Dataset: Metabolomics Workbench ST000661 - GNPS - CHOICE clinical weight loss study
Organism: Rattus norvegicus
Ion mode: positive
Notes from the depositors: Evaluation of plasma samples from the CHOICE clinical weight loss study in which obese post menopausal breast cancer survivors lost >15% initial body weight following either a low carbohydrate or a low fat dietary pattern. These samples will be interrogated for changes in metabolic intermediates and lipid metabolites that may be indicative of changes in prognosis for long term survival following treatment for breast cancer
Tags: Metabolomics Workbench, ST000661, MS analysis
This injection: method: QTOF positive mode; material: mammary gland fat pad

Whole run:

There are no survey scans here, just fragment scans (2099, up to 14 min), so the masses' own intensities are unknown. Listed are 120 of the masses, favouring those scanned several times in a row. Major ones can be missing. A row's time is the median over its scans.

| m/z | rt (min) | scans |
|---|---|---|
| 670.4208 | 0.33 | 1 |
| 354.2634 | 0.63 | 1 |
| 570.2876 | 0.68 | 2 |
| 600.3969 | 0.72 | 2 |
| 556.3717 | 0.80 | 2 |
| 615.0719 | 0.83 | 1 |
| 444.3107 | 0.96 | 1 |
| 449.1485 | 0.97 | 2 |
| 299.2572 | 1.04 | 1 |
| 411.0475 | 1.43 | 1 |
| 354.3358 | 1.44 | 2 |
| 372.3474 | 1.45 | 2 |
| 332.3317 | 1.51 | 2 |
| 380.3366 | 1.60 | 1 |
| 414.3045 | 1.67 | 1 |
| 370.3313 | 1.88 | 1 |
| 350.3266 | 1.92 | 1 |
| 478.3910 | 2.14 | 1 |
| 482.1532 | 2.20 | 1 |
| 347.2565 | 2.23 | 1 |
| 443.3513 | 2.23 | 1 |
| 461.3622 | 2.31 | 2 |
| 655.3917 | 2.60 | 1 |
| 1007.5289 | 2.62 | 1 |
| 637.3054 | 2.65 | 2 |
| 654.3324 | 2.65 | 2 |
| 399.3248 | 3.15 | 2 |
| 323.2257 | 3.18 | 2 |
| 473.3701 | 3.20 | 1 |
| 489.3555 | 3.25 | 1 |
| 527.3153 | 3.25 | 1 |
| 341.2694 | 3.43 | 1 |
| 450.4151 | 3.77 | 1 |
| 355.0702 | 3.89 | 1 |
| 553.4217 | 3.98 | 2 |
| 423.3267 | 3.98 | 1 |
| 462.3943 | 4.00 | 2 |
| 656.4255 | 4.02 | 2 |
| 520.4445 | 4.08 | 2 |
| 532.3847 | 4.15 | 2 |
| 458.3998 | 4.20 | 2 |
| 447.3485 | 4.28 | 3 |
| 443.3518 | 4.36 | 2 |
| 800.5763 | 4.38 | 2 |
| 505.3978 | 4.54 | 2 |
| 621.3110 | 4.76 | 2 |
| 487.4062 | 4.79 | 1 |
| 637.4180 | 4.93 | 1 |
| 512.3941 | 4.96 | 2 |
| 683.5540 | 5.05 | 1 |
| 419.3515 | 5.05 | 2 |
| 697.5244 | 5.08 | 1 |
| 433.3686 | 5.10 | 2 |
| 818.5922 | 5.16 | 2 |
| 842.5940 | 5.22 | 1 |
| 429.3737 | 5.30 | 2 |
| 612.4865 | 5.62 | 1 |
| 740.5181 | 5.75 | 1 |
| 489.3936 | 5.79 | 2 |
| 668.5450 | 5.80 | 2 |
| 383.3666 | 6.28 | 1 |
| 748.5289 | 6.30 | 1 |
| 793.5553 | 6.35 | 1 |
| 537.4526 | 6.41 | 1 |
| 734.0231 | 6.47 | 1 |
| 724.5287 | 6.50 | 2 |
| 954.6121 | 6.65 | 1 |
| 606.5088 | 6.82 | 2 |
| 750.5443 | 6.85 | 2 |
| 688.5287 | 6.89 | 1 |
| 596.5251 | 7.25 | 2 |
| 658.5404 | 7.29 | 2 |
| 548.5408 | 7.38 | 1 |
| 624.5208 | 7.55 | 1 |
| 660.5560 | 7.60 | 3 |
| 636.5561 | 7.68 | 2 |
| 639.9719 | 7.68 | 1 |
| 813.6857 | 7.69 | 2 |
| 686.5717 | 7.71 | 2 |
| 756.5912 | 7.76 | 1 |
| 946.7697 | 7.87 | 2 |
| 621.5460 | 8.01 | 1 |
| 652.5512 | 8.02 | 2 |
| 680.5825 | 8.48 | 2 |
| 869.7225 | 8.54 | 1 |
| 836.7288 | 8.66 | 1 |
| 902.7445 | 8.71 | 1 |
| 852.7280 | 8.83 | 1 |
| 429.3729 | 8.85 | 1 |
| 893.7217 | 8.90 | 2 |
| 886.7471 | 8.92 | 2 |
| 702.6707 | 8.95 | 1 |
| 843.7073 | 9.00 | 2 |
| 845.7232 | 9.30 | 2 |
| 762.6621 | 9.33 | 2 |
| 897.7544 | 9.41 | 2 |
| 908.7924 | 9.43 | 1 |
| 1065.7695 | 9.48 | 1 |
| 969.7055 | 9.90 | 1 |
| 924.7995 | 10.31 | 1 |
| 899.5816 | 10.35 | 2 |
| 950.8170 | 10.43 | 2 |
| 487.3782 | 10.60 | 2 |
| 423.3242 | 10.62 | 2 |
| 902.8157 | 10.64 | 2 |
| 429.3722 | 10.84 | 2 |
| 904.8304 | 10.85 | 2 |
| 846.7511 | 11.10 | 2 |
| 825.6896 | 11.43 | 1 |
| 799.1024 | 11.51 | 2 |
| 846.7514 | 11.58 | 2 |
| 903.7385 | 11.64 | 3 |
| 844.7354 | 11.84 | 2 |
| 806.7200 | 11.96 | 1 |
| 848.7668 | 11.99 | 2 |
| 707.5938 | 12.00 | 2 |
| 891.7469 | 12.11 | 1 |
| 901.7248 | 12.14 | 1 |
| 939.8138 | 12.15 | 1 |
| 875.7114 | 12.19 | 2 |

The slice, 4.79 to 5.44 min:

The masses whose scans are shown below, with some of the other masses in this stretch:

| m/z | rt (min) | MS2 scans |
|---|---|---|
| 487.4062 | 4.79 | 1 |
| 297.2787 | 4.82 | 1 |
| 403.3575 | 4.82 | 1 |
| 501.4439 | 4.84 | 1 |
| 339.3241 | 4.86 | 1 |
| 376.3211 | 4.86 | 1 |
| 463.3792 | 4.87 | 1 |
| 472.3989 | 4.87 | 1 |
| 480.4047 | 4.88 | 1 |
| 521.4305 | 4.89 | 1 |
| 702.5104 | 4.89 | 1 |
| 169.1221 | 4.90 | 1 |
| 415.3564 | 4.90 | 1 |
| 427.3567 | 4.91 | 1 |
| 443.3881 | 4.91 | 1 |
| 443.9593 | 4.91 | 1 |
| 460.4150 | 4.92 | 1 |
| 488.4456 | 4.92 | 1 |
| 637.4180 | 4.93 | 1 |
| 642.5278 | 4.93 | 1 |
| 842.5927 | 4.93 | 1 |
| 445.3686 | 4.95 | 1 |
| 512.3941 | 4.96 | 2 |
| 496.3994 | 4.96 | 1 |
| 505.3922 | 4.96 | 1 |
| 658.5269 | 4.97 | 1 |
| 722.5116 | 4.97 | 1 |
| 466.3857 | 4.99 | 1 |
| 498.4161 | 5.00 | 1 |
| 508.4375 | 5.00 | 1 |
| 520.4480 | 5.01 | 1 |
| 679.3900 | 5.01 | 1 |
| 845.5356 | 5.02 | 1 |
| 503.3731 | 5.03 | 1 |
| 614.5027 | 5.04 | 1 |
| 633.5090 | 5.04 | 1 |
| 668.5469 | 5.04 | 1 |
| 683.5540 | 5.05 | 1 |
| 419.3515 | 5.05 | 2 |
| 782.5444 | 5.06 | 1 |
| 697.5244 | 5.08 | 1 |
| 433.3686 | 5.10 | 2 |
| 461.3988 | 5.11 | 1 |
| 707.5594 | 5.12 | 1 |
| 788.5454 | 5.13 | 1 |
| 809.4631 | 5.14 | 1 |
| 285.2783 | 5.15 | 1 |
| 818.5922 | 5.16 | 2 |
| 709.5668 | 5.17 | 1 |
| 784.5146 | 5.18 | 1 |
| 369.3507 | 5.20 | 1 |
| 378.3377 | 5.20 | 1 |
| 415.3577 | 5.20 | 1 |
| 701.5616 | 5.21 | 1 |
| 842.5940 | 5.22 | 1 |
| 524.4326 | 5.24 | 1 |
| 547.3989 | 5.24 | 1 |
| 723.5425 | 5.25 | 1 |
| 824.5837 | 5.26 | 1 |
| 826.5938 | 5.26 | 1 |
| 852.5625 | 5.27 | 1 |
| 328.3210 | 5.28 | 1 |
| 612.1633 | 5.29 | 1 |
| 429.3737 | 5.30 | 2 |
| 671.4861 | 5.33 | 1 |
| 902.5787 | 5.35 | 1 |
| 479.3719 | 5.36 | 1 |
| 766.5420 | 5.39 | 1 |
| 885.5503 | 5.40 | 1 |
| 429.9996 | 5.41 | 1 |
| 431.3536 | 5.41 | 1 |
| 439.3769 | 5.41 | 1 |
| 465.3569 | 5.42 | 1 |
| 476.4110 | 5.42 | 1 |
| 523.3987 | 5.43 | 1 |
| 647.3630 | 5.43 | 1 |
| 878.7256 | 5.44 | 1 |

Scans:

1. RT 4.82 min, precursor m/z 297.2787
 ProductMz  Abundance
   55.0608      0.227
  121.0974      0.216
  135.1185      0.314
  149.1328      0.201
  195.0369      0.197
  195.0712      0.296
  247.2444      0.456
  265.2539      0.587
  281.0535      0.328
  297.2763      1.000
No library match. No confident formula. Mass differences fit CH4O to 265.2539.

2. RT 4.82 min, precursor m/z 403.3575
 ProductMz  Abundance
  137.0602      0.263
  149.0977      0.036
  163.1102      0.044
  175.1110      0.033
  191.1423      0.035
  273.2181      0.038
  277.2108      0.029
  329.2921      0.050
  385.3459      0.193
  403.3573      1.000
Ion formula C27H47O2+; adduct and structure open.
Annotated peaks:
137.0602: C8H9O2+
175.1110: C12H15O+
191.1423: C13H19O+
385.3459: C27H45O+ (loss of H2O)
403.3573: C27H47O2+ (precursor)
Candidates for C27H46O2 [M+H]+, with the chance of each:
0.11 20S-Hydroxycholesterol, CC(C)CCCC(C)(O)C1CCC2C3CC=C4CC(O)CCC4(C)C3CCC21C
0.05 Cc1c(O)ccc2c1CCC(C)(CCCC(C)CCCC(C)CCCC(C)C)O2
0.04 delta-Tocopherol, Cc1cc(O)cc2c1OC(C)(CCCC(C)CCCC(C)CCCC(C)C)CC2
0.03 2-hexadecyl-2,8-dimethyl-3,4-dihydrochromen-6-ol, CCCCCCCCCCCCCCCCC1(C)CCc2cc(O)cc(C)c2O1
0.77 something else

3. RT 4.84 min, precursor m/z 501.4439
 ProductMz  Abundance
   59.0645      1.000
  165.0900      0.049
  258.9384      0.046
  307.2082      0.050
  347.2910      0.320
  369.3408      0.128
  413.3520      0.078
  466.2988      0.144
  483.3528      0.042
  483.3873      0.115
Ion formula probably C32H57N2O2+. Another ion of the same compound would help confirm this.

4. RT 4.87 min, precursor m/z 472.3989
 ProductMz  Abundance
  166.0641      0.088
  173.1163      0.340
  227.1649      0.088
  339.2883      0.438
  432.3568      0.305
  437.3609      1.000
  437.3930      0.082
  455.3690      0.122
DG 6:0_18:1, C27H50O5, [M+NH4]+; diacylglycerol by its class-specific fragments.
Annotated peaks:
173.1163: C9H17O3+
227.1649: C13H23O3+
339.2883: C21H39O3+ (loss of C6H15NO2)
437.3609: C27H49O4+ (loss of H2O + NH3)

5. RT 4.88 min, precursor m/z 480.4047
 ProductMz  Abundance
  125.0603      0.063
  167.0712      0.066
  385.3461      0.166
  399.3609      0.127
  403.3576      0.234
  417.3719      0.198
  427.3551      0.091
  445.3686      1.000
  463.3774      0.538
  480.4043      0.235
Ion formula C29H54NO4+; adduct and structure open.
Annotated peaks:
125.0603: C7H9O2+
167.0712: C9H11O3+
385.3461: C27H45O+
399.3609: C28H47O+
403.3576: C27H47O2+ (loss of C2H7NO2)
417.3719: C28H49O2+ (loss of CH5NO2)
427.3551: C29H47O2+ (loss of 2 H2O + NH3)
445.3686: C29H49O3+ (loss of H2O + NH3)
463.3774: C29H51O4+ (loss of NH3)
480.4043: C29H54NO4+ (precursor)

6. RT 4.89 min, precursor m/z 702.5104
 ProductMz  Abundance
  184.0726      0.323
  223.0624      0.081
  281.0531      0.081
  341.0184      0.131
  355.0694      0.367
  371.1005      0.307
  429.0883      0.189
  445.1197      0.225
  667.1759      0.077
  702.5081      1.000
Fragments are those of a phosphatidylcholine. Mass fits PC 30:2, C38H72NO8P, as [M+H]+.
Annotated peaks:
184.0726: C5H15NO4P+
223.0624: C14H9NO2+•
702.5081: C38H73NO8P+ (precursor)

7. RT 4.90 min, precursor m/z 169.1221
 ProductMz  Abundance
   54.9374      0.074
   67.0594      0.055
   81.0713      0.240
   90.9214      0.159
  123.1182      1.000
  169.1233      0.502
Ion formula probably C10H17O2+. Possibly formed in the source.

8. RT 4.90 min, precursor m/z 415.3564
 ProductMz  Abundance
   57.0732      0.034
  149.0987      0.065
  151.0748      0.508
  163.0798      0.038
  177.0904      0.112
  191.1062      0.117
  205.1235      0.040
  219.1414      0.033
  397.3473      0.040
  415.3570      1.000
Ion formula C28H47O2+; adduct and structure open.
Annotated peaks:
151.0748: C9H11O2+
177.0904: C11H13O2+
191.1062: C12H15O2+
205.1235: C13H17O2+
397.3473: C28H45O+ (loss of H2O)
415.3570: C28H47O2+ (precursor)
Candidates for C28H46O2 [M+H]+, with the chance of each:
0.05 CC(C)=CCCC(C)CCCC(C)CCCC1(C)CCc2cc(O)c(C)c(C)c2O1
0.05 CC(C)=CCCC(C)CCCC(C)CCCC1(C)CCc2c(C)c(O)cc(C)c2O1
0.90 something else

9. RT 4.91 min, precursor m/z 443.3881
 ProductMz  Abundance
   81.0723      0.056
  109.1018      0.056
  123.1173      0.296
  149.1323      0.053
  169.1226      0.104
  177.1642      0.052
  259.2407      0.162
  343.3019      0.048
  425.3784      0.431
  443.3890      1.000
Ion formula C30H51O2+; adduct and structure open.
Annotated peaks:
109.1018: C8H13+
123.1173: C9H15+
149.1323: C11H17+
169.1226: C10H17O2+
177.1642: C13H21+
259.2407: C19H31+ (loss of C11H20O2)
343.3019: C24H39O+ (loss of C6H12O)
425.3784: C30H49O+ (loss of H2O)
443.3890: C30H51O2+ (precursor)

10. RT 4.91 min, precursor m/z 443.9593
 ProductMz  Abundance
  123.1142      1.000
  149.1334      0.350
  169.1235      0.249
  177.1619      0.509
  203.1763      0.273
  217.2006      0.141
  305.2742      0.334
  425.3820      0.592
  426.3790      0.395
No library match. No confident formula. Small ions: 169.1235 C10H17O2+, 149.1334 C11H17+.

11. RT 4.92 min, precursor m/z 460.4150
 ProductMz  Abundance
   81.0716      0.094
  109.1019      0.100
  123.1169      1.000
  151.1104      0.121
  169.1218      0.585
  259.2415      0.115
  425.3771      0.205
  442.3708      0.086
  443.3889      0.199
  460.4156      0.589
Ion formula C30H54NO2+; adduct and structure open.
Annotated peaks:
109.1019: C8H13+
123.1169: C9H15+
169.1218: C10H17O2+
259.2415: C19H31+
425.3771: C30H49O+ (loss of H2O + NH3)
443.3889: C30H51O2+ (loss of NH3)
460.4156: C30H54NO2+ (precursor)

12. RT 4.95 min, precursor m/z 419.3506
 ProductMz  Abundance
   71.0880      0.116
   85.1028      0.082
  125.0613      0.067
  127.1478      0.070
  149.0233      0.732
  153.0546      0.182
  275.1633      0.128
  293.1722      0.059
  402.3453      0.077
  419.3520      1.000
Ion formula probably C27H47O3+. Possibly formed in the source.

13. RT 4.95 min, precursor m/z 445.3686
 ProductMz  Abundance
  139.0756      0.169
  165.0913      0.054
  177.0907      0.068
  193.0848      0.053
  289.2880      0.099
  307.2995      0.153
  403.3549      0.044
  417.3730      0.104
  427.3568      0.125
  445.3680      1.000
Ion formula C29H49O3+; adduct and structure open.
Annotated peaks:
139.0756: C8H11O2+
165.0913: C10H13O2+
177.0907: C11H13O2+
193.0848: C11H13O3+
289.2880: C21H37+ (loss of C8H12O3)
307.2995: C21H39O+ (loss of C8H10O2)
403.3549: C27H47O2+ (loss of C2H2O)
417.3730: C28H49O2+ (loss of CO)
427.3568: C29H47O2+ (loss of H2O)
445.3680: C29H49O3+ (precursor)

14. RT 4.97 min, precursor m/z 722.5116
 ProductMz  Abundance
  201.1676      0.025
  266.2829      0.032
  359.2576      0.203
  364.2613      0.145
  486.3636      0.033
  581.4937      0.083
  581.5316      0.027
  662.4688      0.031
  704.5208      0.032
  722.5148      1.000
Ion formula C41H73NO7P+; adduct and structure open. Class: Glycerophospholipids.
Annotated peaks:
266.2829: C18H36N+
359.2576: C23H35O3+
581.4937: C39H65O3+ (loss of C2H8NO4P)
581.5316: C40H69O2+ (loss of CH4NO5P)
662.4688: C39H67O6P+•
722.5148: C41H73NO7P+ (precursor)

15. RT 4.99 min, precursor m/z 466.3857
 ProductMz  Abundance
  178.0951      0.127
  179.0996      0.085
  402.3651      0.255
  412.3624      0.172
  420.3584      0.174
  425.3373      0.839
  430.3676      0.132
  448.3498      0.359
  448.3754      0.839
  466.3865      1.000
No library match. No confident formula. Mass differences fit H2O to 448.3754, 2 H2O to 430.3676.

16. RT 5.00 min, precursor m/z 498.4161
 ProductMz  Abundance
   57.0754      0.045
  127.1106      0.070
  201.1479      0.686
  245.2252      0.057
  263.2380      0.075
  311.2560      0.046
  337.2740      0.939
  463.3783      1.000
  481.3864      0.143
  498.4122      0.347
The fragments point to diacylglycerol: DG 8:0_18:2, C29H52O5, [M+NH4]+.
Annotated peaks:
201.1479: C11H21O3+
245.2252: C18H29+
263.2380: C18H31O+
337.2740: C21H37O3+ (loss of C8H19NO2)
463.3783: C29H51O4+ (loss of H2O + NH3)
481.3864: C29H53O5+ (loss of NH3)
498.4122: C29H56NO5+ (precursor)

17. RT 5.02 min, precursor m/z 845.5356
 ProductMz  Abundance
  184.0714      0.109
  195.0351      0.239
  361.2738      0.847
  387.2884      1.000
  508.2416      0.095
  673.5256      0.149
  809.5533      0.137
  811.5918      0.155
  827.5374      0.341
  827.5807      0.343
Ion formula probably C48H78O10P+.
Annotated peaks:
361.2738: C23H37O3+
387.2884: C25H39O3+

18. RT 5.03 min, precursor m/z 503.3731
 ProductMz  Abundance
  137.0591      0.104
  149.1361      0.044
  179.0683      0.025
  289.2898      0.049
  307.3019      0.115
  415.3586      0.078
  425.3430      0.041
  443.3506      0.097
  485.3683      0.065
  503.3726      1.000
Elutes with scan 16, and together they fit one molecule, C29H52O5, as [M+NH4]+ there and [M+Na]+ here. Without that clue: Ion formula C31H51O5+; adduct and structure open.
Annotated peaks:
137.0591: C8H9O2+
289.2898: C21H37+
307.3019: C21H39O+ (loss of C10H12O4)
415.3586: C28H47O2+ (loss of C3H4O3)
425.3430: C29H45O2+ (loss of C2H6O3)
443.3506: C29H47O3+ (loss of C2H4O2)
503.3726: C31H51O5+ (precursor)

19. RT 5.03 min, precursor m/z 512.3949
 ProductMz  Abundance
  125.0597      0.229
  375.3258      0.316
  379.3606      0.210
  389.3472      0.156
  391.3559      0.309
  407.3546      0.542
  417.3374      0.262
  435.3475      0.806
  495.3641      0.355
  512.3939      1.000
C29H54NO6+; most likely C29H50O6 as [M+NH4]+. No structure assigned.
Annotated peaks:
125.0597: C7H9O2+
375.3258: C25H43O2+ (loss of C4H11NO4)
391.3559: C26H47O2+ (loss of C3H7NO4)
407.3546: C26H47O3+ (loss of C3H7NO3)
417.3374: C27H45O3+
435.3475: C27H47O4+ (loss of C2H7NO2)
512.3939: C29H54NO6+ (precursor)

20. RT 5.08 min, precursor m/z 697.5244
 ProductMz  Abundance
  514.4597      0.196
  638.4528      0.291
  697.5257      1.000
[M+Na]+ of SM 32:1;O2, C37H75N2O6P.
Annotated peaks:
638.4528: C34H66NNaO6P+ (loss of C3H9N)
697.5257: C37H75N2NaO6P+ (precursor)

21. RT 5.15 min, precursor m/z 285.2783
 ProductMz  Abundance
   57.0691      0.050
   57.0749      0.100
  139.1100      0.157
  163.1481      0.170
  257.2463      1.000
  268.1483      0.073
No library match. Tentative formulas, best first: C18H37O2+, score 0.41. Mass differences fit C2H4 to 257.2463. Small ions: 57.0691 C4H9+.

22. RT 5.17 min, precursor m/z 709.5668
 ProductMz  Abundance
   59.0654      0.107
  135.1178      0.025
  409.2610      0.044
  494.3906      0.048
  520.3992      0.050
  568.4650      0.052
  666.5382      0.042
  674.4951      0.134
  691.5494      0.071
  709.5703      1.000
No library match. No confident formula. Small ions: 135.1178 C10H15+.

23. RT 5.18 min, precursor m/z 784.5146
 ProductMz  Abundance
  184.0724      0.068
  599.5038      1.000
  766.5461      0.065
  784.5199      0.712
PS 36:4, C42H74NO10P, [M+H]+; phosphatidylserine by its class-specific fragments. Only the total of carbons and double bonds is known.
Annotated peaks:
599.5038: C39H67O4+ (loss of C3H8NO6P)
784.5199: C42H75NO10P+ (precursor)

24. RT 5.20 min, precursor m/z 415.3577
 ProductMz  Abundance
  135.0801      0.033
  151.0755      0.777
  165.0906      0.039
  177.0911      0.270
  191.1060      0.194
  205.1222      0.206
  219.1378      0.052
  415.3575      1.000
Ion formula C28H47O2+; adduct and structure open.
Annotated peaks:
135.0801: C9H11O+
151.0755: C9H11O2+
165.0906: C10H13O2+
177.0911: C11H13O2+
191.1060: C12H15O2+
205.1222: C13H17O2+
219.1378: C14H19O2+ (loss of C14H28)
415.3575: C28H47O2+ (precursor)
Candidates for C28H46O2 [M+H]+, with the chance of each:
0.11 CC(C)=CCCC(C)CCCC(C)CCCC1(C)CCc2cc(O)c(C)c(C)c2O1
0.07 CC(C)=CCCC(C)CCCC(C)CCCC1(C)CCc2c(C)c(O)cc(C)c2O1
0.82 something else

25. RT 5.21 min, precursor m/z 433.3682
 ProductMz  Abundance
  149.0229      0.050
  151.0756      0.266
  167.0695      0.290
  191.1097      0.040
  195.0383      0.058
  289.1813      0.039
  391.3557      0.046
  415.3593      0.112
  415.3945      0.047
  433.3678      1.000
Ion formula probably C28H49O3+.
Annotated peaks:
151.0756: C9H11O2+
167.0695: C9H11O3+
391.3557: C26H47O2+ (loss of C2H2O)
415.3593: C28H47O2+ (loss of H2O)
433.3678: C28H49O3+ (precursor)

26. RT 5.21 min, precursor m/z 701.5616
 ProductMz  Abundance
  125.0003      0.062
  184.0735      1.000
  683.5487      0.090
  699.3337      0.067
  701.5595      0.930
SM 34:2;O2, C39H77N2O6P, [M+H]+; sphingomyelin by its class-specific fragments. Only the total of carbons and double bonds is known.
Annotated peaks:
125.0003: C2H6O4P+
184.0735: C5H15NO4P+
683.5487: C39H76N2O5P+ (loss of H2O)
701.5595: C39H78N2O6P+ (precursor)

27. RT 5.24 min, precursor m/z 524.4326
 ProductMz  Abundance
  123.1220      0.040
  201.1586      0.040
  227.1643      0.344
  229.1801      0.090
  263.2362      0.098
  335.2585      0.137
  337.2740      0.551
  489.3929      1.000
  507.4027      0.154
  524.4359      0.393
[M+NH4]+ of DG 10:1_18:2, C31H54O5 (rule-based lipid annotation).
Annotated peaks:
227.1643: C13H23O3+
229.1801: C13H25O3+
263.2362: C18H31O+
335.2585: C21H35O3+ (loss of C10H23NO2)
337.2740: C21H37O3+ (loss of C10H21NO2)
489.3929: C31H53O4+ (loss of H2O + NH3)
507.4027: C31H55O5+ (loss of NH3)
524.4359: C31H58NO5+ (precursor)

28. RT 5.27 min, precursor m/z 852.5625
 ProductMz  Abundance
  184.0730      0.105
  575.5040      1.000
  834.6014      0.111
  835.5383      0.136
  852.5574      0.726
phosphatidylinositol; PI 34:2; C43H79O13P; [M+NH4]+.
Annotated peaks:
575.5040: C37H67O4+
835.5383: C43H80O13P+ (loss of NH3)
852.5574: C43H83NO13P+ (precursor)

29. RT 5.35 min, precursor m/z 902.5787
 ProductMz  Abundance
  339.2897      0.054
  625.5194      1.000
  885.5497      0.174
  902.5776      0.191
C47H85NO13P+; most likely C47H81O13P as [M+NH4]+. No structure assigned.
Annotated peaks:
339.2897: C21H39O3+
885.5497: C47H82O13P+ (loss of NH3)
902.5776: C47H85NO13P+ (precursor)

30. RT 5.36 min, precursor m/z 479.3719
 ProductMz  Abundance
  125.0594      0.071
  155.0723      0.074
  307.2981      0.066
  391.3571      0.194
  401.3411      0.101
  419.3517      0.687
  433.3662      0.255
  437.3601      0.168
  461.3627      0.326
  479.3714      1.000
C29H51O5+; most likely C29H50O5 as [M+H]+. No structure assigned.
Annotated peaks:
125.0594: C7H9O2+
307.2981: C21H39O+ (loss of C8H12O4)
391.3571: C26H47O2+ (loss of C3H4O3)
401.3411: C27H45O2+ (loss of C2H6O3)
419.3517: C27H47O3+ (loss of C2H4O2)
433.3662: C28H49O3+ (loss of CH2O2)
437.3601: C27H49O4+ (loss of C2H2O)
461.3627: C29H49O4+ (loss of H2O)
479.3714: C29H51O5+ (precursor)

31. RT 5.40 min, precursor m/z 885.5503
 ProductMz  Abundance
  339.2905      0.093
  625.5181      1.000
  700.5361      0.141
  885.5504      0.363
Comes out with scan 29, and the two masses fit one molecule, C47H81O13P, as [M+NH4]+ there and [M+H]+ here. So this ion is probably C47H82O13P+.
Annotated peaks:
339.2905: C21H39O3+
885.5504: C47H82O13P+ (precursor)

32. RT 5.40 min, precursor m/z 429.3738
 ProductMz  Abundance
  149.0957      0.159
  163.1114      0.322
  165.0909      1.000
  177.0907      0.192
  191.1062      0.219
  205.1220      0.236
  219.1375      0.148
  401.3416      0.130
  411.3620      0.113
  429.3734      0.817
Ion formula C29H49O2+; adduct and structure open. Class: Prenol lipids.
Annotated peaks:
149.0957: C10H13O+
163.1114: C11H15O+
165.0909: C10H13O2+
177.0907: C11H13O2+
191.1062: C12H15O2+
205.1220: C13H17O2+
219.1375: C14H19O2+
401.3416: C27H45O2+ (loss of C2H4)
411.3620: C29H47O+ (loss of H2O)
429.3734: C29H49O2+ (precursor)

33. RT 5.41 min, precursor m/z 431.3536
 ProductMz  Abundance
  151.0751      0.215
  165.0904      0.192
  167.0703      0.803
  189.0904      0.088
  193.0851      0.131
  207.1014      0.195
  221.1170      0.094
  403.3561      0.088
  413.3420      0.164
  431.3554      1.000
Ion formula C28H47O3+; adduct and structure open.
Annotated peaks:
151.0751: C9H11O2+
165.0904: C10H13O2+
167.0703: C9H11O3+
189.0904: C12H13O2+
193.0851: C11H13O3+
207.1014: C12H15O3+
221.1170: C13H17O3+
403.3561: C27H47O2+ (loss of CO)
413.3420: C28H45O2+ (loss of H2O)
431.3554: C28H47O3+ (precursor)

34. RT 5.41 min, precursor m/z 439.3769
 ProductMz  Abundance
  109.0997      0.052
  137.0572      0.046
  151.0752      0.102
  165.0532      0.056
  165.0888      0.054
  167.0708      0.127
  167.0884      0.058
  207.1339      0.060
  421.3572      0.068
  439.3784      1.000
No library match. No confident formula.

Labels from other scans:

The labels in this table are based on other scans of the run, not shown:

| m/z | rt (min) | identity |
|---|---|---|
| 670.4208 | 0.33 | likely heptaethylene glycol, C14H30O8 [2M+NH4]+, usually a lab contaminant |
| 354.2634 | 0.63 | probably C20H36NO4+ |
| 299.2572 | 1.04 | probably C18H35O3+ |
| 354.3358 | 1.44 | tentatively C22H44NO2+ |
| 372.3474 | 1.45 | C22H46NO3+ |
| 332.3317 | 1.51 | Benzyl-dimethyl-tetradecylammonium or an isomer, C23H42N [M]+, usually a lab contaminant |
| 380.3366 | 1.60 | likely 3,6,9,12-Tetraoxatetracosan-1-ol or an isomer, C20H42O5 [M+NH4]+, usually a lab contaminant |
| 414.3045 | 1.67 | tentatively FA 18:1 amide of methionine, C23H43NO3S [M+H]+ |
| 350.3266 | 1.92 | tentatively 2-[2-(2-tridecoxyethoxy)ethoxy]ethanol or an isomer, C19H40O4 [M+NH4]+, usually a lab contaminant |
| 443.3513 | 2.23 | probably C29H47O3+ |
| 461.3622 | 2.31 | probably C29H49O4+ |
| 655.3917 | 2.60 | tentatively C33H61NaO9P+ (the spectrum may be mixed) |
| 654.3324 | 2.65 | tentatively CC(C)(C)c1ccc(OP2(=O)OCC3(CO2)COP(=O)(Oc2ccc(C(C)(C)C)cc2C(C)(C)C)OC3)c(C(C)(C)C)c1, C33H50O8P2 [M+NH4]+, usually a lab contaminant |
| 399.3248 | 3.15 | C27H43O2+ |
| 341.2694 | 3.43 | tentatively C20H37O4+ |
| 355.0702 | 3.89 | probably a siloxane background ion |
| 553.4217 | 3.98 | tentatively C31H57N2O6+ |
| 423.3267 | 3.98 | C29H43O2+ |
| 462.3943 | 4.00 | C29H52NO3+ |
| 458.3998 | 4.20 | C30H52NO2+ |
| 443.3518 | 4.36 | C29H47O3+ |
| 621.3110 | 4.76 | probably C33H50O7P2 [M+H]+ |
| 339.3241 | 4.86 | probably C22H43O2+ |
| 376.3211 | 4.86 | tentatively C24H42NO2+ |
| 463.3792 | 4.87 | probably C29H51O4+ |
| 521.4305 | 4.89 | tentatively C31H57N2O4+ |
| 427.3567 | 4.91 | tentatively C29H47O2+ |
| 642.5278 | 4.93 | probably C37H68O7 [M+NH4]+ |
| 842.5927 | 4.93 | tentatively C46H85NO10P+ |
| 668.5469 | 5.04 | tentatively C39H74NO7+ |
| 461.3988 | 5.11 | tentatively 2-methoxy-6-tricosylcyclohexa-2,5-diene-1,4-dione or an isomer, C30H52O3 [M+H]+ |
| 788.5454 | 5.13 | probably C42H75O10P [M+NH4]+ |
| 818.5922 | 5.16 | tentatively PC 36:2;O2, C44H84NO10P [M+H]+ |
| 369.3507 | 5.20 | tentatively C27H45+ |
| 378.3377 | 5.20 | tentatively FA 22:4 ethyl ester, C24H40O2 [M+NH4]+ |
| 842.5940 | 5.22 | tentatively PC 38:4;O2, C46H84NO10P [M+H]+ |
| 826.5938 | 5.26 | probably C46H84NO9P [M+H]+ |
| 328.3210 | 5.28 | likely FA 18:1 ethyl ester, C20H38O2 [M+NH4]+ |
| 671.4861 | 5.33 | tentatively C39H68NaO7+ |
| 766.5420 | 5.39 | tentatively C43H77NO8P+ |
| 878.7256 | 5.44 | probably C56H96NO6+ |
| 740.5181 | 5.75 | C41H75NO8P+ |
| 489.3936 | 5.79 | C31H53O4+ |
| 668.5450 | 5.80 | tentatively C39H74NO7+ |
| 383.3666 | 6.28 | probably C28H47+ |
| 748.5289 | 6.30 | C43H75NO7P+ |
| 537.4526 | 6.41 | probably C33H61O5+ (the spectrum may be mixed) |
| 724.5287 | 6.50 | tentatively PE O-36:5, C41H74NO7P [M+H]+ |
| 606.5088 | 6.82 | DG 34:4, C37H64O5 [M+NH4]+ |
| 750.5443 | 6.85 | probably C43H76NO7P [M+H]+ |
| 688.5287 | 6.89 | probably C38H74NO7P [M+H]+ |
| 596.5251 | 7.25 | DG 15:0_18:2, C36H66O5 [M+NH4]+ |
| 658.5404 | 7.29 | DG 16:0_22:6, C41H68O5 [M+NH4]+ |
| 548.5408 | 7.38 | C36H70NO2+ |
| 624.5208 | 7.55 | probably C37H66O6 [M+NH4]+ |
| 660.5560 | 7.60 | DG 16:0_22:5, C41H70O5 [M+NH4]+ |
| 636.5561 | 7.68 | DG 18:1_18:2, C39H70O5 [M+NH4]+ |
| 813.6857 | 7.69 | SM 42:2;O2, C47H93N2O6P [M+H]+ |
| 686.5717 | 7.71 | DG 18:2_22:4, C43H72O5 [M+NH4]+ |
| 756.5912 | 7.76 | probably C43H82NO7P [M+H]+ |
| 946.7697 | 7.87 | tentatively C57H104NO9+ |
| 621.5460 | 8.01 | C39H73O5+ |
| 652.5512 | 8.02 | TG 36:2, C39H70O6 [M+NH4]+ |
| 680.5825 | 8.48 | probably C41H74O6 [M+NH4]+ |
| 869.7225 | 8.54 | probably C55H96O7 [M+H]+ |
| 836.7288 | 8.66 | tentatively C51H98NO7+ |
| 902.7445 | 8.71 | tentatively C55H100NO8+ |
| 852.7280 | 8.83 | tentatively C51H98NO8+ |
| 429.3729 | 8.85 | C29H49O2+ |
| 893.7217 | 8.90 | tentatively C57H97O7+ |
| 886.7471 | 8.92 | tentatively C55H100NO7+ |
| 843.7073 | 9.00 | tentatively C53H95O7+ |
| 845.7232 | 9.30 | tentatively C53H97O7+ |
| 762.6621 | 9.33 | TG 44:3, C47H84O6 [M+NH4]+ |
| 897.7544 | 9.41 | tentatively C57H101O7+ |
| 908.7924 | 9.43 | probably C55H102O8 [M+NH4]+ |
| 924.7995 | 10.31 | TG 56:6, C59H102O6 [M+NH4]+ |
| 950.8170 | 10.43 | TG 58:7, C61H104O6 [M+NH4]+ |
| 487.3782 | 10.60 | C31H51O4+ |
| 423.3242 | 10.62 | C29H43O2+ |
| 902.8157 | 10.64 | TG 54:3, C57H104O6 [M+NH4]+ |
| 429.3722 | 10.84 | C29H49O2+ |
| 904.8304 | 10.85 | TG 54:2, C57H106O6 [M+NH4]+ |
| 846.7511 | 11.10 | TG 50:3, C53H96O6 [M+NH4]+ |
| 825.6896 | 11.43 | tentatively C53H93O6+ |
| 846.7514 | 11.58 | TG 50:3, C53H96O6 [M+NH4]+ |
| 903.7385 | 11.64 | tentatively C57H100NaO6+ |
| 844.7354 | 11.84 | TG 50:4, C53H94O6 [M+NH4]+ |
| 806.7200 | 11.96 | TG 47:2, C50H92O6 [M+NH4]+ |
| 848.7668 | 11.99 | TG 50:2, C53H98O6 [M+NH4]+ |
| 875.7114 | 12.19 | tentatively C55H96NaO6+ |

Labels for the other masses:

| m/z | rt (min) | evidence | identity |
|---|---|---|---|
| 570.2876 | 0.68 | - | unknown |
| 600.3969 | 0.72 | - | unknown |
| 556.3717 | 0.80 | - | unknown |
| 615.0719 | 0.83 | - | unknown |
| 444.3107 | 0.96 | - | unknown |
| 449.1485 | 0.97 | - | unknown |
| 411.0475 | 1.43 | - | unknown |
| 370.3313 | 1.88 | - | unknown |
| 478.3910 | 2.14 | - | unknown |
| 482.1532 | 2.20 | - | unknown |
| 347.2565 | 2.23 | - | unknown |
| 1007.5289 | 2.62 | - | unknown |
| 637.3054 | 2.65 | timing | probably [M+H]+ of the molecule that gives 654.3324 (C33H50O8P2), usually a lab contaminant |
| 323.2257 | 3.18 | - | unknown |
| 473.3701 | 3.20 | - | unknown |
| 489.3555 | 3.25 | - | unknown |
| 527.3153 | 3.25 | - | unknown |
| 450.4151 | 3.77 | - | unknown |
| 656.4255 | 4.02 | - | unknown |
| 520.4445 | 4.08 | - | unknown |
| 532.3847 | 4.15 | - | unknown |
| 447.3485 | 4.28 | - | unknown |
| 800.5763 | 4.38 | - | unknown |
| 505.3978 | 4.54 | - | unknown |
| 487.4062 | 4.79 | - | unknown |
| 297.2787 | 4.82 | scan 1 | unknown |
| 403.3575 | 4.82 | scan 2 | C27H47O2+ |
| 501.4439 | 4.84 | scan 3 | tentatively C32H57N2O2+ |
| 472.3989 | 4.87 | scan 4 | DG 6:0_18:1, C27H50O5 [M+NH4]+ |
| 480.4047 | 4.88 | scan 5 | C29H54NO4+ |
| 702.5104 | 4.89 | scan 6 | PC 30:2, C38H72NO8P [M+H]+ |
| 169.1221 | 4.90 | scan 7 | tentatively C10H17O2+ |
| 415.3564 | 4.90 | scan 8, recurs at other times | C28H47O2+ (perhaps background, or a peak's tail) |
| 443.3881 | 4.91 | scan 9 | C30H51O2+ |
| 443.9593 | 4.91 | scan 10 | unknown |
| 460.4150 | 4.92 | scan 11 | C30H54NO2+ |
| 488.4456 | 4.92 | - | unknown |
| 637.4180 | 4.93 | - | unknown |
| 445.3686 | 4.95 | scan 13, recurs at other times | C29H49O3+ (perhaps background, or a peak's tail) |
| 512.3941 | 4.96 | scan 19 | probably C29H50O6 [M+NH4]+ |
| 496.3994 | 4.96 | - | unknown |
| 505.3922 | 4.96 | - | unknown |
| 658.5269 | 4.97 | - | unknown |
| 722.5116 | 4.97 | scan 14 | C41H73NO7P+ |
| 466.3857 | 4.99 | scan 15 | unknown |
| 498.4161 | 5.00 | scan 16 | DG 8:0_18:2, C29H52O5 [M+NH4]+ |
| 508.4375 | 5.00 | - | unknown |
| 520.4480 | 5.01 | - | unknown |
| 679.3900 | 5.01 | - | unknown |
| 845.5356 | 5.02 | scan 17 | tentatively C48H78O10P+ |
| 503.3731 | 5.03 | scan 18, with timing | C31H51O5+, though it may just be [M+Na]+ of the molecule that gives 498.4161 (DG 8:0_18:2) |
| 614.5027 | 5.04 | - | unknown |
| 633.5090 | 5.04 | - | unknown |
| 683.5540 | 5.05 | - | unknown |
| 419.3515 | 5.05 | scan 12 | tentatively C27H47O3+ |
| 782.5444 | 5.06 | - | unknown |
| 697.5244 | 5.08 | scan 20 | SM 32:1;O2, C37H75N2O6P [M+Na]+ |
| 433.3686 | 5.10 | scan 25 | tentatively C28H49O3+ |
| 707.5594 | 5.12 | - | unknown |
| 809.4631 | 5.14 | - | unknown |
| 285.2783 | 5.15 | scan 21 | unknown |
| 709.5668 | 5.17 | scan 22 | unknown |
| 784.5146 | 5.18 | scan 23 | PS 36:4, C42H74NO10P [M+H]+ |
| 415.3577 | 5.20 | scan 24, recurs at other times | C28H47O2+ (perhaps background, or a peak's tail) |
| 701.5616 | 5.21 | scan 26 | SM 34:2;O2, C39H77N2O6P [M+H]+ |
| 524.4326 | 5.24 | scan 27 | DG 10:1_18:2, C31H54O5 [M+NH4]+ |
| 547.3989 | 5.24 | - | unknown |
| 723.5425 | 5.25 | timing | probably [M+Na]+ of the molecule that gives 701.5616 (SM 34:2;O2) |
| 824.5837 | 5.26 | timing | probably [M+H-H2O]+ of the molecule that gives 842.5940 (tentatively PC 38:4;O2) |
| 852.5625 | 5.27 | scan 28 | PI 34:2, C43H79O13P [M+NH4]+ |
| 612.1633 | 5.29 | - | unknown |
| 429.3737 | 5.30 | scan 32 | C29H49O2+ |
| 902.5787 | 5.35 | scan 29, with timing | probably [M+NH4]+ of the molecule that gives 885.5503 (C47H81O13P) |
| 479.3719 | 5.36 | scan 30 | probably C29H50O5 [M+H]+ |
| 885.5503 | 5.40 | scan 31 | probably C47H81O13P [M+H]+ |
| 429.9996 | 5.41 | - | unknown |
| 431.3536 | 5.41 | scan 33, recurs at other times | C28H47O3+ (perhaps background, or a peak's tail) |
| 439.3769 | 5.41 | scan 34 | unknown |
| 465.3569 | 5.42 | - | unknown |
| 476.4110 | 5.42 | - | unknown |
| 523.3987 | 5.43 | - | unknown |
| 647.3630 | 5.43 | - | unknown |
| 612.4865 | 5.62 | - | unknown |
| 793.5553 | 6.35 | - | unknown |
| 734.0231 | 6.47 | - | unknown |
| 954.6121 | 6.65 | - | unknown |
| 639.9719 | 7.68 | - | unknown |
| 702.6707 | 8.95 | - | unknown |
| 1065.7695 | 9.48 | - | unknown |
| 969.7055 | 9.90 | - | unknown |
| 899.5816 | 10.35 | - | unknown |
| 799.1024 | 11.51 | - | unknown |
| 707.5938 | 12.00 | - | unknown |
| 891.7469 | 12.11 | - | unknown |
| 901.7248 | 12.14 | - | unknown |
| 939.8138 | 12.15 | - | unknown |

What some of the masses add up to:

- At 2.65 min, 2 masses probably come from one molecule, tentatively CC(C)(C)c1ccc(OP2(=O)OCC3(CO2)COP(=O)(Oc2ccc(C(C)(C)C)cc2C(C)(C)C)OC3)c(C(C)(C)C)c1 (C33H50O8P2), usually a lab contaminant: 654.3324 [M+NH4]+ and 637.3054 [M+H]+.
- At 5.21 min, 2 masses probably come from one molecule, SM 34:2;O2 (C39H77N2O6P): 701.5616 [M+H]+ and 723.5425 [M+Na]+.
- At 5.22 min, 2 masses probably come from one molecule, tentatively PC 38:4;O2 (C46H84NO10P): 842.5940 [M+H]+ and 824.5837 [M+H-H2O]+.
- At 5.40 min, 2 masses probably come from one molecule, C47H81O13P: 885.5503 [M+H]+ and 902.5787 [M+NH4]+.